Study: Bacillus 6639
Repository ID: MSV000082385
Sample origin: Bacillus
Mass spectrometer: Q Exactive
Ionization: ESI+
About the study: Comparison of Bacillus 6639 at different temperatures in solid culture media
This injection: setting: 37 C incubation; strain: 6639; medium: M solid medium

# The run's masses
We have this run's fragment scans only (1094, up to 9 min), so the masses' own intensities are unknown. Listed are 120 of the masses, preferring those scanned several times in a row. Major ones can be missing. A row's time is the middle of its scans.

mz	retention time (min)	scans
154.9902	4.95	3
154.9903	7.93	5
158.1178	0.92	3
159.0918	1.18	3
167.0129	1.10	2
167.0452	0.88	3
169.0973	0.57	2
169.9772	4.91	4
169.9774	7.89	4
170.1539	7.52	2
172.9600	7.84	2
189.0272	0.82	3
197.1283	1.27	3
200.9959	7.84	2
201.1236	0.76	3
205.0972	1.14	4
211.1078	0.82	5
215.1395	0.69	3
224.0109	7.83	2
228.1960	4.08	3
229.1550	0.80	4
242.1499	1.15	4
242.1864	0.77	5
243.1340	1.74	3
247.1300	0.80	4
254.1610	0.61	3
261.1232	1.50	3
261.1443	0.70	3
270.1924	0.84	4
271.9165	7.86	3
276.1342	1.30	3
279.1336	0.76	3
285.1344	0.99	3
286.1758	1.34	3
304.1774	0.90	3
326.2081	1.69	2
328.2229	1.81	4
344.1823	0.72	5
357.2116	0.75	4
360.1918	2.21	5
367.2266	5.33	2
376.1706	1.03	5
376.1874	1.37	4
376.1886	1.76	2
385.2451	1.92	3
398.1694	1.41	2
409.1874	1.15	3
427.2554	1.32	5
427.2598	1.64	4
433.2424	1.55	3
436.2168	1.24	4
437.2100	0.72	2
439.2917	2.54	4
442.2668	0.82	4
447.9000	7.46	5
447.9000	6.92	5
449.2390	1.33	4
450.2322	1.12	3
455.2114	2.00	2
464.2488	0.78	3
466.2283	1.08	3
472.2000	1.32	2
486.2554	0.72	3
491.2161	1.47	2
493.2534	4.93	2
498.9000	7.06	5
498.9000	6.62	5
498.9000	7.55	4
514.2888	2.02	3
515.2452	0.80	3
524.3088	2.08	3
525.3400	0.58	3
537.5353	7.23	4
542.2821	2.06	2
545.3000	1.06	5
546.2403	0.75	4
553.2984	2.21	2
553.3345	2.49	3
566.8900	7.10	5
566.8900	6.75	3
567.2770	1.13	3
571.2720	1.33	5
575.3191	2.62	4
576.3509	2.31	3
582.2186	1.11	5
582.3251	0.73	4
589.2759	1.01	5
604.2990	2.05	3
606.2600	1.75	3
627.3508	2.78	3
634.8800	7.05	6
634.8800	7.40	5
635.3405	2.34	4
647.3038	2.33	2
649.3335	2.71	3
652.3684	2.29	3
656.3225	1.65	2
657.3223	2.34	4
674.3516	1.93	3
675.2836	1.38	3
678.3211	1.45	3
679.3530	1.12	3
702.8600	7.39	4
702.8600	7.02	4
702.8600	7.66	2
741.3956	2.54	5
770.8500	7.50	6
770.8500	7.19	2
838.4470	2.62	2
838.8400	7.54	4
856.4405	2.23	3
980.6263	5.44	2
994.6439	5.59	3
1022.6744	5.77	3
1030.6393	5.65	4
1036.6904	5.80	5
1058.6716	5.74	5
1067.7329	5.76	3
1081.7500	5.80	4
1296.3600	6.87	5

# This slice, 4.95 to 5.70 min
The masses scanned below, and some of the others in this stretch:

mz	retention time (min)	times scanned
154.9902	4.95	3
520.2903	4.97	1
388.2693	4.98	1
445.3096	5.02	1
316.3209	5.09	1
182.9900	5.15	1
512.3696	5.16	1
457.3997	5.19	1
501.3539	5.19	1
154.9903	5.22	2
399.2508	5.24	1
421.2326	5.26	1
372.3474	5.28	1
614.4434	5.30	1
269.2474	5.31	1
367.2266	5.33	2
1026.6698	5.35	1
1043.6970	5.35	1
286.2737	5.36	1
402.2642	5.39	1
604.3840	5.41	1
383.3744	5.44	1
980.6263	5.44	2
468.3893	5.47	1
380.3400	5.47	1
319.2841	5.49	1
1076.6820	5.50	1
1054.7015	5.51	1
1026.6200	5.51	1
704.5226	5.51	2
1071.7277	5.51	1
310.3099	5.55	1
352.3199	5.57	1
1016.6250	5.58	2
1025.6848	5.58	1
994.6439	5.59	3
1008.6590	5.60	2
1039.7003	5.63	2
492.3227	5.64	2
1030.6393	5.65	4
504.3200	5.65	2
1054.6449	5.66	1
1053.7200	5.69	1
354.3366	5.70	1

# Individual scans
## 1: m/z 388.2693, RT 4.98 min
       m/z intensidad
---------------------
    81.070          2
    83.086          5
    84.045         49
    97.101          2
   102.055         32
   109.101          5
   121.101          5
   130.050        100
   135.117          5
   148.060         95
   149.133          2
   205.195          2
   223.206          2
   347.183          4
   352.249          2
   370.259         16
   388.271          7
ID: Likely formula C20H37NO6 ([M+H]+, ion C20H38NO6+).
Annotated peaks: 388.271: precursor | 370.259: C20H36NO5+ (H2O lost) | 148.060: C5H10NO4+ | 135.117: C10H15+ | 130.050: C5H8NO3+ | 121.101: C9H13+ | 109.101: C8H13+ | 102.055: C4H8NO2+ | 84.045: C4H6NO+ | 83.086: C6H11+

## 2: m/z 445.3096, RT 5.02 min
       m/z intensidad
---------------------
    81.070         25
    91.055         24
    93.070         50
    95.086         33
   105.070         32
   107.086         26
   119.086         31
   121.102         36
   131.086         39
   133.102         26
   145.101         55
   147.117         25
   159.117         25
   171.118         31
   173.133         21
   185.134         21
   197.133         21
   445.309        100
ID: Best ion formula, uncertain: C31H41O2+.
Annotated peaks: 445.309: precursor | 197.133: C15H17+ | 173.133: C13H17+ | 171.118: C13H15+ | 159.117: C12H15+ | 147.117: C11H15+ | 145.101: C11H13+ | 133.102: C10H13+ | 131.086: C10H11+ | 121.102: C9H13+ | 119.086: C9H11+ | 107.086: C8H11+ | 105.070: C8H9+ | 95.086: C7H11+ | 93.070: C7H9+ | 91.055: C7H7+ | 81.070: C6H9+

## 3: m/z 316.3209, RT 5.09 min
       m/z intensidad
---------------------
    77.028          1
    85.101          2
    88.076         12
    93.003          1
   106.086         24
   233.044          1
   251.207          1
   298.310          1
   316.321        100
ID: The ion is C19H42NO2+.
Annotated peaks: 316.321: precursor | 298.310: C19H40NO+ (H2O lost) | 85.101: C6H13+

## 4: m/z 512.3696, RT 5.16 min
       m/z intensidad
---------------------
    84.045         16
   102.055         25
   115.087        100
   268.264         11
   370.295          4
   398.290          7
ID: Likely formula C27H49N3O6 ([M+H]+, ion C27H50N3O6+).
Annotated peaks: 398.290: C22H40NO5+ (C5H10N2O lost) | 370.295: C21H40NO4+ (C6H10N2O2 lost) | 268.264: C17H34NO+ | 115.087: C5H11N2O+ | 102.055: C4H8NO2+ | 84.045: C4H6NO+
Candidates for C27H49N3O6 [M+H]+, with the chance of each: CCCCCCCCCCCCCCC(O)CC(=O)NC(CCC(=O)O)C(=O)N1CCCC1C(N)=O (in silico): 6% | CCCCCCCCCCCCCCC(O)CC(=O)NC(CCC(=O)O)C(=O)NC1CCCNC1=O (in silico): 4% | not listed: 90%

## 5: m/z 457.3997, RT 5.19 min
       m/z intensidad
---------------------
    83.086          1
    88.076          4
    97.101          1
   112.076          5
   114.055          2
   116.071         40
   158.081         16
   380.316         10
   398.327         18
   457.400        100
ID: The ion is C26H53N2O4+.
Annotated peaks: 457.400: precursor | 398.327: C23H44NO4+ (C3H9N lost) | 380.316: C23H42NO3+ | 158.081: C7H12NO3+ | 116.071: C5H10NO2+ | 112.076: C6H10NO+ | 88.076: C4H10NO+

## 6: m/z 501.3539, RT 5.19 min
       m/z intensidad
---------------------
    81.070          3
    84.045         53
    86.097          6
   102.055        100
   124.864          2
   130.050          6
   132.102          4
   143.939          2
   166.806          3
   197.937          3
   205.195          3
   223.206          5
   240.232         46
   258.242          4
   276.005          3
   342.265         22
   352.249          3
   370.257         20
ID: Likely formula C26H48N2O7 ([M+H]+, ion C26H49N2O7+).
Annotated peaks: 370.257: C20H36NO5+ (C6H13NO2 lost) | 342.265: C19H36NO4+ (C7H13NO3 lost) | 258.242: C15H32NO2+ | 240.232: C15H30NO+ | 223.206: C15H27O+ | 132.102: C6H14NO2+ | 130.050: C5H8NO3+ | 102.055: C4H8NO2+ | 86.097: C5H12N+ | 84.045: C4H6NO+

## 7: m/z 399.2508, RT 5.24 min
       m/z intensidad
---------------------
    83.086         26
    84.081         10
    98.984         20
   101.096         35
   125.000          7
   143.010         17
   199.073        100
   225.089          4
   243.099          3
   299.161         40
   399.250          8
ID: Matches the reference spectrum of Tri(butoxyethyl)phosphate. Formula C18H39O7P, ion [M+H]+, structure CCCCOCCOP(=O)(OCCOCCCC)OCCOCCCC.
Annotated peaks: 399.250: precursor | 299.161: C12H28O6P+ (C6H12O lost) | 243.099: C8H20O6P+ (C10H20O lost) | 225.089: C8H18O5P+ (C10H22O2 lost) | 199.073: C6H16O5P+ | 143.010: C2H8O5P+ | 125.000: C2H6O4P+ | 101.096: C6H13O+ | 98.984: H4O4P+ | 83.086: C6H11+

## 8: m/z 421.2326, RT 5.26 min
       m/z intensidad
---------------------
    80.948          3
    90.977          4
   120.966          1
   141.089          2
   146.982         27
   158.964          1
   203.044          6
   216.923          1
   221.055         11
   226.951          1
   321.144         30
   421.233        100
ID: Appears at about the same time as scan 7, and the two masses fit one molecule, C18H39O7P, as [M+H]+ there and [M+Na]+ here. The ion is then C18H39NaO7P+.
Annotated peaks: 421.233: precursor | 321.144: C12H27NaO6P+ (C6H12O lost) | 221.055: C6H15NaO5P+ | 203.044: C6H13NaO4P+ | 146.982: C2H5NaO4P+ | 141.089: C6H14NaO2+
Candidates for C18H39O7P [M+Na]+, with the chance of each: Tri(butoxyethyl)phosphate, CCCCOCCOP(=O)(OCCOCCCC)OCCOCCCC: 17% | not listed: 83%

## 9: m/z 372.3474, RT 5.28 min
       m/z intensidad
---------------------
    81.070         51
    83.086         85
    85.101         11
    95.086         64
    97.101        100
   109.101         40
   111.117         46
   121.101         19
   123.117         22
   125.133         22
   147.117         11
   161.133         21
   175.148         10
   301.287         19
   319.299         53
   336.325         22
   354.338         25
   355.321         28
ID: The ion is C22H46NO3+.
Annotated peaks: 355.321: C22H43O3+ (NH3 lost) | 354.338: C22H44NO2+ (H2O lost) | 336.325: C22H42NO+ (2 H2O lost) | 319.299: C22H39O+ (2 H2O + NH3 lost) | 175.148: C13H19+ | 161.133: C12H17+ | 147.117: C11H15+ | 125.133: C9H17+ | 123.117: C9H15+ | 121.101: C9H13+ | 111.117: C8H15+ | 109.101: C8H13+ | 97.101: C7H13+ | 95.086: C7H11+ | 85.101: C6H13+ | 83.086: C6H11+ | 81.070: C6H9+

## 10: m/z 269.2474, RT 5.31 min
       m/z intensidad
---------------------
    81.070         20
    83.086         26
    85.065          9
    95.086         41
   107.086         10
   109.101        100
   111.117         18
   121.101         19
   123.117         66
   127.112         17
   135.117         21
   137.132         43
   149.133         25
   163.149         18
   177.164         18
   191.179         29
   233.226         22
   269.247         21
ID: Likely formula C17H32O2 ([M+H]+, ion C17H33O2+).
Annotated peaks: 269.247: precursor | 233.226: C17H29+ (2 H2O lost) | 191.179: C14H23+ | 137.132: C10H17+ (C7H16O2 lost) | 135.117: C10H15+ | 127.112: C8H15O+ (C9H18O lost) | 123.117: C9H15+ (C8H18O2 lost) | 121.101: C9H13+ | 111.117: C8H15+ (C9H18O2 lost) | 109.101: C8H13+ (C9H20O2 lost) | 107.086: C8H11+ | 95.086: C7H11+ (C10H22O2 lost) | 85.065: C5H9O+ (C12H24O lost) | 83.086: C6H11+ (C11H22O2 lost) | 81.070: C6H9+ (C11H24O2 lost)

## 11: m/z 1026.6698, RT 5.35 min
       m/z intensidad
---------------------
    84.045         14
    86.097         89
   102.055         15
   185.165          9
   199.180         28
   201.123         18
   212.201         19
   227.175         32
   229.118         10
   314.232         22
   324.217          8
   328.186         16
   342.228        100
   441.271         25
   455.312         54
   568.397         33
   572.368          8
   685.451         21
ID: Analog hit: Surfactin A | CC(C)CCCCCCCC1CC(=O)NC(CCC(=O)O)C(=O)NC(CC(C)C)C(=O)NC(CC(C)C)C(=O)NC(C(C)C)C(=O)NC(CC(=O)O)C(=O)NC(CC(C)C)C(=O)NC(CC(C)C)C(=O)O1 | [M+H]+ | delta +18.0106 | +H2O. That gives C51H92N7O14+. The link is tentative.
Annotated peaks: 328.186: C15H26N3O5+ | 314.232: C17H32NO4+ | 229.118: C10H17N2O4+ | 227.175: C12H23N2O2+ | 212.201: C13H26NO+ | 201.123: C9H17N2O3+ | 199.180: C11H23N2O+ | 185.165: C10H21N2O+ | 102.055: C4H8NO2+ | 86.097: C5H12N+ | 84.045: C4H6NO+

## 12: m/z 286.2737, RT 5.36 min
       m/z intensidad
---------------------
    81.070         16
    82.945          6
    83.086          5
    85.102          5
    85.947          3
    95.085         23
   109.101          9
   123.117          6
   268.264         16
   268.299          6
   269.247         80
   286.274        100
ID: [M+H]+ of C17H35NO2; probably Pentadecanoyl Ethanolamide, CCCCCCCCCCCCCCC(=O)NCCO or a near isomer.
Annotated peaks: 286.274: precursor | 269.247: C17H33O2+ (NH3 lost) | 268.264: C17H34NO+ (H2O lost) | 123.117: C9H15+ | 109.101: C8H13+ | 95.085: C7H11+ | 85.102: C6H13+ | 83.086: C6H11+ | 81.070: C6H9+
Candidates for C17H35NO2 [M+H]+, with the chance of each: Pentadecanoyl Ethanolamide, CCCCCCCCCCCCCCC(=O)NCCO: 13% | not listed: 87%

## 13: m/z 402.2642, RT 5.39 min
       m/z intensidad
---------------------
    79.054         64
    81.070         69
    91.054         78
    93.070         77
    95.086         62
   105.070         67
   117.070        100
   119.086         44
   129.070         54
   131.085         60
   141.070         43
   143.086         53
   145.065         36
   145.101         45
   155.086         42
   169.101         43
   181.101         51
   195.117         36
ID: The ion is C24H36NO4+.
Annotated peaks: 195.117: C15H15+ | 181.101: C14H13+ | 169.101: C13H13+ | 155.086: C12H11+ | 145.101: C11H13+ | 145.065: C10H9O+ | 143.086: C11H11+ | 141.070: C11H9+ | 131.085: C10H11+ | 129.070: C10H9+ | 119.086: C9H11+ | 117.070: C9H9+ | 105.070: C8H9+ | 95.086: C7H11+ | 93.070: C7H9+ | 91.054: C7H7+ | 81.070: C6H9+ | 79.054: C6H7+

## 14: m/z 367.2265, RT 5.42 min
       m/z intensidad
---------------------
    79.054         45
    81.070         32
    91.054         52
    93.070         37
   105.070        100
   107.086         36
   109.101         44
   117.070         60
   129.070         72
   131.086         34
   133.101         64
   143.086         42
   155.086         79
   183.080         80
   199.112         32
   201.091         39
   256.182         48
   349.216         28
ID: The ion is C24H31O3+.
Annotated peaks: 349.216: C24H29O2+ (H2O lost) | 256.182: C18H24O+• | 201.091: C13H13O2+ (C11H18O lost) | 199.112: C14H15O+ (C10H16O2 lost) | 183.080: C13H11O+ (C11H20O2 lost) | 155.086: C12H11+ | 143.086: C11H11+ | 133.101: C10H13+ | 131.086: C10H11+ | 129.070: C10H9+ | 117.070: C9H9+ | 109.101: C8H13+ | 107.086: C8H11+ | 105.070: C8H9+ | 93.070: C7H9+ | 91.054: C7H7+ | 81.070: C6H9+ | 79.054: C6H7+

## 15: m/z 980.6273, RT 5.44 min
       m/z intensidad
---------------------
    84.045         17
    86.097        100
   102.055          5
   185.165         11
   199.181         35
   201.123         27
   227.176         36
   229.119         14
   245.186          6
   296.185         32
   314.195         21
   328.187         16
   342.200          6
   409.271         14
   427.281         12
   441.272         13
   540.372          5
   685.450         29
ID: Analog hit: Surfactin A | CC(C)CCCCCCCC1CC(=O)NC(CCC(=O)O)C(=O)NC(CC(C)C)C(=O)NC(CC(C)C)C(=O)NC(C(C)C)C(=O)NC(CC(=O)O)C(=O)NC(CC(C)C)C(=O)NC(CC(C)C)C(=O)O1 | [M+H]+ | delta -28.0313 | -C2H4. Formula C49H85N7O13, [M+H]+. Treat the relationship as a lead only.
Annotated peaks: 441.272: C21H37N4O6+ | 296.185: C16H26NO4+ | 245.186: C12H25N2O3+ | 227.176: C12H23N2O2+ | 201.123: C9H17N2O3+ | 199.181: C11H23N2O+ | 185.165: C10H21N2O+ | 102.055: C4H8NO2+ | 86.097: C5H12N+ | 84.045: C4H6NO+

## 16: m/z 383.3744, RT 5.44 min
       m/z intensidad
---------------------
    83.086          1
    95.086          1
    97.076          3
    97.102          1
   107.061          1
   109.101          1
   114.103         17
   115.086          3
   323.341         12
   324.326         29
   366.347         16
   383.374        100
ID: Level 3: related to the [M+H]+ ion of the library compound, CCCCCCCCCCCCCCCC(=O)NCCCCN=C(N)N, with +CH2 (+14.0157 Da). Formula C22H46N4O, [M+H]+. Suggests one more CH2 (methylated form or homolog).
Annotated peaks: 383.374: precursor | 366.347: C22H44N3O+ (NH3 lost) | 324.326: C21H42NO+ (CH5N3 lost) | 323.341: C21H43N2+ (CH4N2O lost) | 115.086: C5H11N2O+ | 114.103: C5H12N3+ | 109.101: C8H13+ | 97.076: C5H9N2+ | 95.086: C7H11+

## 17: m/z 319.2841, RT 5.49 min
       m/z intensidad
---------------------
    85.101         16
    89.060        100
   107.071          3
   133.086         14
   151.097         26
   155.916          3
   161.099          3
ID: Formula C18H38O4, ion [M+H]+. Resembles Triethylene Glycol Monododecyl Ether (CCCCCCCCCCCCOCCOCCOCCO) but not peak for peak; possibly an isomer. Branching and double-bond position are not determined by this spectrum.
Annotated peaks: 151.097: C6H15O4+ (C12H24 lost) | 107.071: C4H11O3+ | 85.101: C6H13+

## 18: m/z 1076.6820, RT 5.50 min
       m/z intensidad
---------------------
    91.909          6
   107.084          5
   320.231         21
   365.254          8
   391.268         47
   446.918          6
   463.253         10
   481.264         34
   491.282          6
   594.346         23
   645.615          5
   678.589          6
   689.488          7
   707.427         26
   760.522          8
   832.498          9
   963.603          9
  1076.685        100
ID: Likely formula C53H95N7O14 ([M+Na]+, ion C53H95N7NaO14+).
Annotated peaks: 1076.685: precursor | 707.427: C39H60N2NaO8+
Candidates for C53H95N7O14 [M+Na]+, with the chance of each: CC(C)CCCCCCCCCC(O)CC(=O)NC(CCC(=O)O)C(=O)NC(CC(C)C)C(=O)NC(CC(C)C)C(=O)NC(C(=O)NC(CC(=O)O)C(=O)NC(CC(C)C)C(=O)NC(CC(C)C)C(=O)O)C(C)C: 14% | CCC(C)CCCCCCCCC(O)CC(=O)NC(CCC(=O)O)C(=O)NC(CC(C)C)C(=O)NC(CC(C)C)C(=O)NC(C(=O)NC(CC(=O)O)C(=O)NC(CC(C)C)C(=O)NC(CC(C)C)C(=O)O)C(C)C: 13% | Gageostatin B, CCC(C)CC(C)CCCCCC(O)CC(=O)NC(CCC(=O)O)C(=O)NC(CC(C)C)C(=O)NC(CC(C)C)C(=O)NC(C(=O)NC(CC(=O)O)C(=O)NC(CC(C)C)C(=O)NC(CC(C)C)C(=O)O)C(C)C: 3% | not listed: 70%

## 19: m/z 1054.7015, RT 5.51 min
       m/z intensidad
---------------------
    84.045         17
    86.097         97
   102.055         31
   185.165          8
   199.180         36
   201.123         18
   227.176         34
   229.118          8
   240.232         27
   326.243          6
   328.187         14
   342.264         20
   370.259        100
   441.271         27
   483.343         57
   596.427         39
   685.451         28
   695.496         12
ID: Elutes with scan 18, and the two masses fit one molecule, C53H95N7O14, as [M+Na]+ there and [M+H]+ here. [M+H]+ of C53H95N7O14; a weak lead is CCC(C)CCCCCCCCC(O)CC(=O)NC(CCC(=O)O)C(=O)NC(CC(C)C)C(=O)NC(CC(C)C)C(=O)NC(C(=O)NC(CC(=O)O)C(=O)NC(CC(C)C)C(=O)NC(CC(C)C)C(=O)O)C(C)C or something close to it. Likely class: Carboxylic acids and derivatives.
Annotated peaks: 326.243: C17H32N3O3+ | 240.232: C15H30NO+ | 229.118: C10H17N2O4+ | 227.176: C12H23N2O2+ | 201.123: C9H17N2O3+ | 199.180: C11H23N2O+ | 185.165: C10H21N2O+ | 102.055: C4H8NO2+ | 86.097: C5H12N+ | 84.045: C4H6NO+
Candidates for C53H95N7O14 [M+H]+, with the chance of each: CCC(C)CCCCCCCCC(O)CC(=O)NC(CCC(=O)O)C(=O)NC(CC(C)C)C(=O)NC(CC(C)C)C(=O)NC(C(=O)NC(CC(=O)O)C(=O)NC(CC(C)C)C(=O)NC(CC(C)C)C(=O)O)C(C)C: 19% | CC(C)CCCCCCCCCC(O)CC(=O)NC(CCC(=O)O)C(=O)NC(CC(C)C)C(=O)NC(CC(C)C)C(=O)NC(C(=O)NC(CC(=O)O)C(=O)NC(CC(C)C)C(=O)NC(CC(C)C)C(=O)O)C(C)C: 12% | Gageostatin B, CCC(C)CC(C)CCCCCC(O)CC(=O)NC(CCC(=O)O)C(=O)NC(CC(C)C)C(=O)NC(CC(C)C)C(=O)NC(C(=O)NC(CC(=O)O)C(=O)NC(CC(C)C)C(=O)NC(CC(C)C)C(=O)O)C(C)C: 5% | not listed: 64%

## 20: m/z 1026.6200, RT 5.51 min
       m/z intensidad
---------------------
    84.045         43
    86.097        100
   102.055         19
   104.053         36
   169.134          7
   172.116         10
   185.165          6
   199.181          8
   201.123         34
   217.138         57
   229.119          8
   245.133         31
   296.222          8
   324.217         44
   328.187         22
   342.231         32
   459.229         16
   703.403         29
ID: Likely formula C50H87N7O13S ([M+H]+, ion C50H88N7O13S+).
Annotated peaks: 342.231: C16H32N5OS+ | 217.138: C10H21N2OS+ | 201.123: C9H17N2O3+ | 199.181: C11H23N2O+ | 185.165: C10H21N2O+ | 172.116: C9H18NS+ | 169.134: C9H17N2O+ | 104.053: C4H10NS+ | 102.055: C4H8NO2+ | 86.097: C5H12N+ | 84.045: C4H6NO+

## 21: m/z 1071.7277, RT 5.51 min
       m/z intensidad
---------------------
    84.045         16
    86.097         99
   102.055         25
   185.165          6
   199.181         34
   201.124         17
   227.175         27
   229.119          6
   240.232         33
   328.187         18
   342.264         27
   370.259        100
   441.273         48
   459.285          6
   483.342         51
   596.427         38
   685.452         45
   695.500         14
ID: Elutes with scan 19, and together they fit one molecule, C53H95N7O14, as [M+H]+ there and [M+NH4]+ here. [M+NH4]+ of C53H95N7O14; a weak lead is CCC(C)CCCCCCCCC(O)CC(=O)NC(CCC(=O)O)C(=O)NC(CC(C)C)C(=O)NC(CC(C)C)C(=O)NC(C(=O)NC(CC(=O)O)C(=O)NC(CC(C)C)C(=O)NC(CC(C)C)C(=O)O)C(C)C or something close to it. Likely class: Carboxylic acids and derivatives.
Annotated peaks: 695.500: C31H67N8O9+ | 596.427: C32H58N3O7+ | 342.264: C19H36NO4+ | 240.232: C15H30NO+ | 227.175: C12H23N2O2+ | 201.124: C9H17N2O3+ | 199.181: C11H23N2O+ | 185.165: C10H21N2O+ | 102.055: C4H8NO2+ | 86.097: C5H12N+ | 84.045: C4H6NO+
Candidates for C53H95N7O14 [M+NH4]+, with the chance of each: CCC(C)CCCCCCCCC(O)CC(=O)NC(CCC(=O)O)C(=O)NC(CC(C)C)C(=O)NC(CC(C)C)C(=O)NC(C(=O)NC(CC(=O)O)C(=O)NC(CC(C)C)C(=O)NC(CC(C)C)C(=O)O)C(C)C: 20% | CC(C)CCCCCCCCCC(O)CC(=O)NC(CCC(=O)O)C(=O)NC(CC(C)C)C(=O)NC(CC(C)C)C(=O)NC(C(=O)NC(CC(=O)O)C(=O)NC(CC(C)C)C(=O)NC(CC(C)C)C(=O)O)C(C)C: 10% | Gageostatin B, CCC(C)CC(C)CCCCCC(O)CC(=O)NC(CCC(=O)O)C(=O)NC(CC(C)C)C(=O)NC(CC(C)C)C(=O)NC(C(=O)NC(CC(=O)O)C(=O)NC(CC(C)C)C(=O)NC(CC(C)C)C(=O)O)C(C)C: 5% | not listed: 65%

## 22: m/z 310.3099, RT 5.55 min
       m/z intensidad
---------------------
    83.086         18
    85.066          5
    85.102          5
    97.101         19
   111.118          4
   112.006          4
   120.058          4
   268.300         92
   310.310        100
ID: The ion is C20H40NO+.
Annotated peaks: 310.310: precursor | 268.300: C18H38N+ (C2H2O lost) | 111.118: C8H15+ (C12H25NO lost) | 97.101: C7H13+ | 85.102: C6H13+ | 83.086: C6H11+
Candidates for C20H41NO2 [M+H-H2O]+, with the chance of each: CCCCCCCCCCCCCCCCCC(O)CC(N)=O (in silico): 6% | not listed: 94%

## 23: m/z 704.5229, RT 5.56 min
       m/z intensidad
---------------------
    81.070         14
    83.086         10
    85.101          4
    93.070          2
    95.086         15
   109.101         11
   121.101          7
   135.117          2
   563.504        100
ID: Level 3: PE 33:1 | C38H74NO8P | [M+H]+. Sum composition; the individual chains are not resolved.
Annotated peaks: 563.504: C36H67O4+ (C2H8NO4P lost) | 121.101: C9H13+ | 109.101: C8H13+ | 95.086: C7H11+ | 83.086: C6H11+ | 81.070: C6H9+

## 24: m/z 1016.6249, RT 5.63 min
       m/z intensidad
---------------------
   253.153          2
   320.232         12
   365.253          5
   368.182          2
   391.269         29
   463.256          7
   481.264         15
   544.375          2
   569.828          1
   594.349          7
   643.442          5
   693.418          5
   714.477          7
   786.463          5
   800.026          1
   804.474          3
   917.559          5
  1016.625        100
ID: Likely formula C50H87N7O13 ([M+Na]+, ion C50H87N7NaO13+).
Annotated peaks: 1016.625: precursor | 320.232: C16H31N3NaO2+ | 253.153: C11H22N2NaO3+
Candidates for C50H87N7O13 [M+Na]+, with the chance of each: CC(C)CCCCCCCC1CC(=O)NC(CCC(=O)O)C(=O)NC(CC(C)C)C(=O)NC(CC(C)C)C(=O)NC(C(C)C)C(=O)NC(CC(=O)O)C(=O)NC(CC(C)C)C(=O)NC(C(C)C)C(=O)O1: 43% | CCC(C)CCCCCCC1CC(=O)NC(CCC(=O)O)C(=O)NC(CC(C)C)C(=O)NC(CC(C)C)C(=O)NC(C(C)C)C(=O)NC(CC(=O)O)C(=O)NC(CC(C)C)C(=O)NC(C(C)C)C(=O)O1: 6% | not listed: 51%

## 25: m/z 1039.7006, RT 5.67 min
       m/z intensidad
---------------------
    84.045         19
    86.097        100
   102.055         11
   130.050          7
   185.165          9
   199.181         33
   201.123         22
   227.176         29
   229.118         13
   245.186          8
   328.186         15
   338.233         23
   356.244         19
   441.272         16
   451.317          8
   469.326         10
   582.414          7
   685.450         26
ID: [M+NH4]+ of C52H91N7O13: Surfactin B, CC(C)CCCCCCCCC1CC(=O)NC(CCC(=O)O)C(=O)NC(CC(C)C)C(=O)NC(CC(C)C)C(=O)NC(C(C)C)C(=O)NC(CC(=O)O)C(=O)NC(CC(C)C)C(=O)NC(CC(C)C)C(=O)O1, or an isomer much like it. Likely class: Peptidomimetics.
Annotated peaks: 328.186: C15H26N3O5+ | 245.186: C12H25N2O3+ | 229.118: C10H17N2O4+ | 227.176: C12H23N2O2+ | 201.123: C9H17N2O3+ | 199.181: C11H23N2O+ | 185.165: C10H21N2O+ | 130.050: C5H8NO3+ | 102.055: C4H8NO2+ | 86.097: C5H12N+ | 84.045: C4H6NO+
Candidates for C52H91N7O13 [M+NH4]+, with the chance of each: Surfactin B, CC(C)CCCCCCCCC1CC(=O)NC(CCC(=O)O)C(=O)NC(CC(C)C)C(=O)NC(CC(C)C)C(=O)NC(C(C)C)C(=O)NC(CC(=O)O)C(=O)NC(CC(C)C)C(=O)NC(CC(C)C)C(=O)O1: 17% | Surfactin, CCCCCCCCCCCC1CC(=O)NC(CCC(=O)O)C(=O)NC(CC(C)C)C(=O)NC(CC(C)C)C(=O)NC(C(C)C)C(=O)NC(CC(=O)O)C(=O)NC(CC(C)C)C(=O)NC(CC(C)C)C(=O)O1: 9% | CCC(C)C1NC(=O)C(CC(C)C)NC(=O)C(CC(=O)O)NC(=O)C(C(C)C)NC(=O)C(CC(C)C)NC(=O)C(CC(C)C)NC(=O)C(CCC(=O)O)NC(=O)CC(CCCCCCCCC(C)C)OC1=O: 6% | CCC(C)CCCCCCCC1CC(=O)NC(CCC(=O)O)C(=O)NC(CC(C)C)C(=O)NC(CC(C)C)C(=O)NC(C(C)C)C(=O)NC(CC(=O)O)C(=O)NC(CC(C)C)C(=O)NC(CC(C)C)C(=O)O1: 4% | not listed: 64%

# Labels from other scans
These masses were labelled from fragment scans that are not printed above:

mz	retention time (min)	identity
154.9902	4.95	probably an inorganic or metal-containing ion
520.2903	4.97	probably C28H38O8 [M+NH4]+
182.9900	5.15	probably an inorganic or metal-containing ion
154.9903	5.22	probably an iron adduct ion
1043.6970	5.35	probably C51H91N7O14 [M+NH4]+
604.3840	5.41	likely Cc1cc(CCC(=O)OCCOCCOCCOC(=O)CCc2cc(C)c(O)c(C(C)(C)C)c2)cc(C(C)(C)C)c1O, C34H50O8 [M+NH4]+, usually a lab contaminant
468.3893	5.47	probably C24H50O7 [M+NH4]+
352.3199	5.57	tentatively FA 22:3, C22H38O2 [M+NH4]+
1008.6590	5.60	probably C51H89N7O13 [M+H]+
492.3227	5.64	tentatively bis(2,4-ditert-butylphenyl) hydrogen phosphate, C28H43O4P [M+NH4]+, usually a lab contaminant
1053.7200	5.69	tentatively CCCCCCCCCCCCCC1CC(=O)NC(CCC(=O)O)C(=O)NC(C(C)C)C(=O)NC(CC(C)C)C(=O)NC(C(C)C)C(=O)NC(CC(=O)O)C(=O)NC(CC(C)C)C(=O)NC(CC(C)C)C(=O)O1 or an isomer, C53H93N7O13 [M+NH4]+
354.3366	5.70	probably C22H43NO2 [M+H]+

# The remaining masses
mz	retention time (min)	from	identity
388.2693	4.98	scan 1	probably C20H37NO6 [M+H]+
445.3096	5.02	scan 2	tentatively C31H41O2+
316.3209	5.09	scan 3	C19H42NO2+
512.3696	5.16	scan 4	probably C27H49N3O6 [M+H]+
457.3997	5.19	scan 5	C26H53N2O4+
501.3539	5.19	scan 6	probably C26H48N2O7 [M+H]+
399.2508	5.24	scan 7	putatively Tri(butoxyethyl)phosphate, C18H39O7P [M+H]+, usually a lab contaminant
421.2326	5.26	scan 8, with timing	probably [M+Na]+ of the molecule that gives 399.2508 (putatively Tri(butoxyethyl)phosphate), usually a lab contaminant
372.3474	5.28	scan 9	C22H46NO3+
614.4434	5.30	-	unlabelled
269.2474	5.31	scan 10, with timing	probably [M+H-NH3]+ of the molecule that gives 286.2737 (likely Pentadecanoyl Ethanolamide or an isomer)
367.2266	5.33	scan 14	C24H31O3+
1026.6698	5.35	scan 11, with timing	probably [M+H]+ of the molecule that gives 1043.6970 (C51H91N7O14)
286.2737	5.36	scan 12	likely Pentadecanoyl Ethanolamide or an isomer, C17H35NO2 [M+H]+
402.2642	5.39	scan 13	C24H36NO4+
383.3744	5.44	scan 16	probably C22H46N4O [M+H]+
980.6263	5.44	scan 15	probably C49H85N7O13 [M+H]+
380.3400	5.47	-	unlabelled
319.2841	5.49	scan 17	tentatively Triethylene Glycol Monododecyl Ether or an isomer, C18H38O4 [M+H]+, usually a lab contaminant
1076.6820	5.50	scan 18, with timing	probably [M+Na]+ of the molecule that gives 1054.7015 (C53H95N7O14)
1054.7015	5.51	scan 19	tentatively CCC(C)CCCCCCCCC(O)CC(=O)NC(CCC(=O)O)C(=O)NC(CC(C)C)C(=O)NC(CC(C)C)C(=O)NC(C(=O)NC(CC(=O)O)C(=O)NC(CC(C)C)C(=O)NC(CC(C)C)C(=O)O)C(C)C or an isomer, C53H95N7O14 [M+H]+
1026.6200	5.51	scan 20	probably C50H87N7O13S [M+H]+
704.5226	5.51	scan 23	PE 33:1, C38H74NO8P [M+H]+
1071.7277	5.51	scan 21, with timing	probably [M+NH4]+ of the molecule that gives 1054.7015 (C53H95N7O14)
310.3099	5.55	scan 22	C20H40NO+
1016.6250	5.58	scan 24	probably C50H87N7O13 [M+Na]+
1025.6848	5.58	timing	probably [M+NH4]+ of the molecule that gives 1008.6590 (C51H89N7O13)
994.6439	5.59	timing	probably [M+H]+ of the molecule that gives 1016.6250 (C50H87N7O13)
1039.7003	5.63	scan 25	Surfactin B or an isomer, C52H91N7O13 [M+NH4]+
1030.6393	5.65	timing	probably [M+Na]+ of the molecule that gives 1008.6590 (C51H89N7O13)
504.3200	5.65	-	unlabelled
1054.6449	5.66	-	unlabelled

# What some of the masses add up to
- At 5.24 min, 2 masses probably come from one molecule, putatively Tri(butoxyethyl)phosphate (C18H39O7P), usually a lab contaminant: 399.2508 [M+H]+ and 421.2326 [M+Na]+.
- At 5.35 min, 2 masses probably come from one molecule, C51H91N7O14: 1043.6970 [M+NH4]+ and 1026.6698 [M+H]+.
- At 5.36 min, 2 masses probably come from one molecule, likely Pentadecanoyl Ethanolamide or an isomer (C17H35NO2): 286.2737 [M+H]+ and 269.2474 [M+H-NH3]+.
- At 5.51 min, 3 masses probably come from one molecule, tentatively CCC(C)CCCCCCCCC(O)CC(=O)NC(CCC(=O)O)C(=O)NC(CC(C)C)C(=O)NC(CC(C)C)C(=O)NC(C(=O)NC(CC(=O)O)C(=O)NC(CC(C)C)C(=O)NC(CC(C)C)C(=O)O)C(C)C or an isomer (C53H95N7O14): 1054.7015 [M+H]+, 1076.6820 [M+Na]+ and 1071.7277 [M+NH4]+.
- At 5.58 min, 2 masses probably come from one molecule, C50H87N7O13: 1016.6250 [M+Na]+ and 994.6439 [M+H]+.
- At 5.60 min, 3 masses probably come from one molecule, C51H89N7O13: 1008.6590 [M+H]+, 1030.6393 [M+Na]+ and 1025.6848 [M+NH4]+.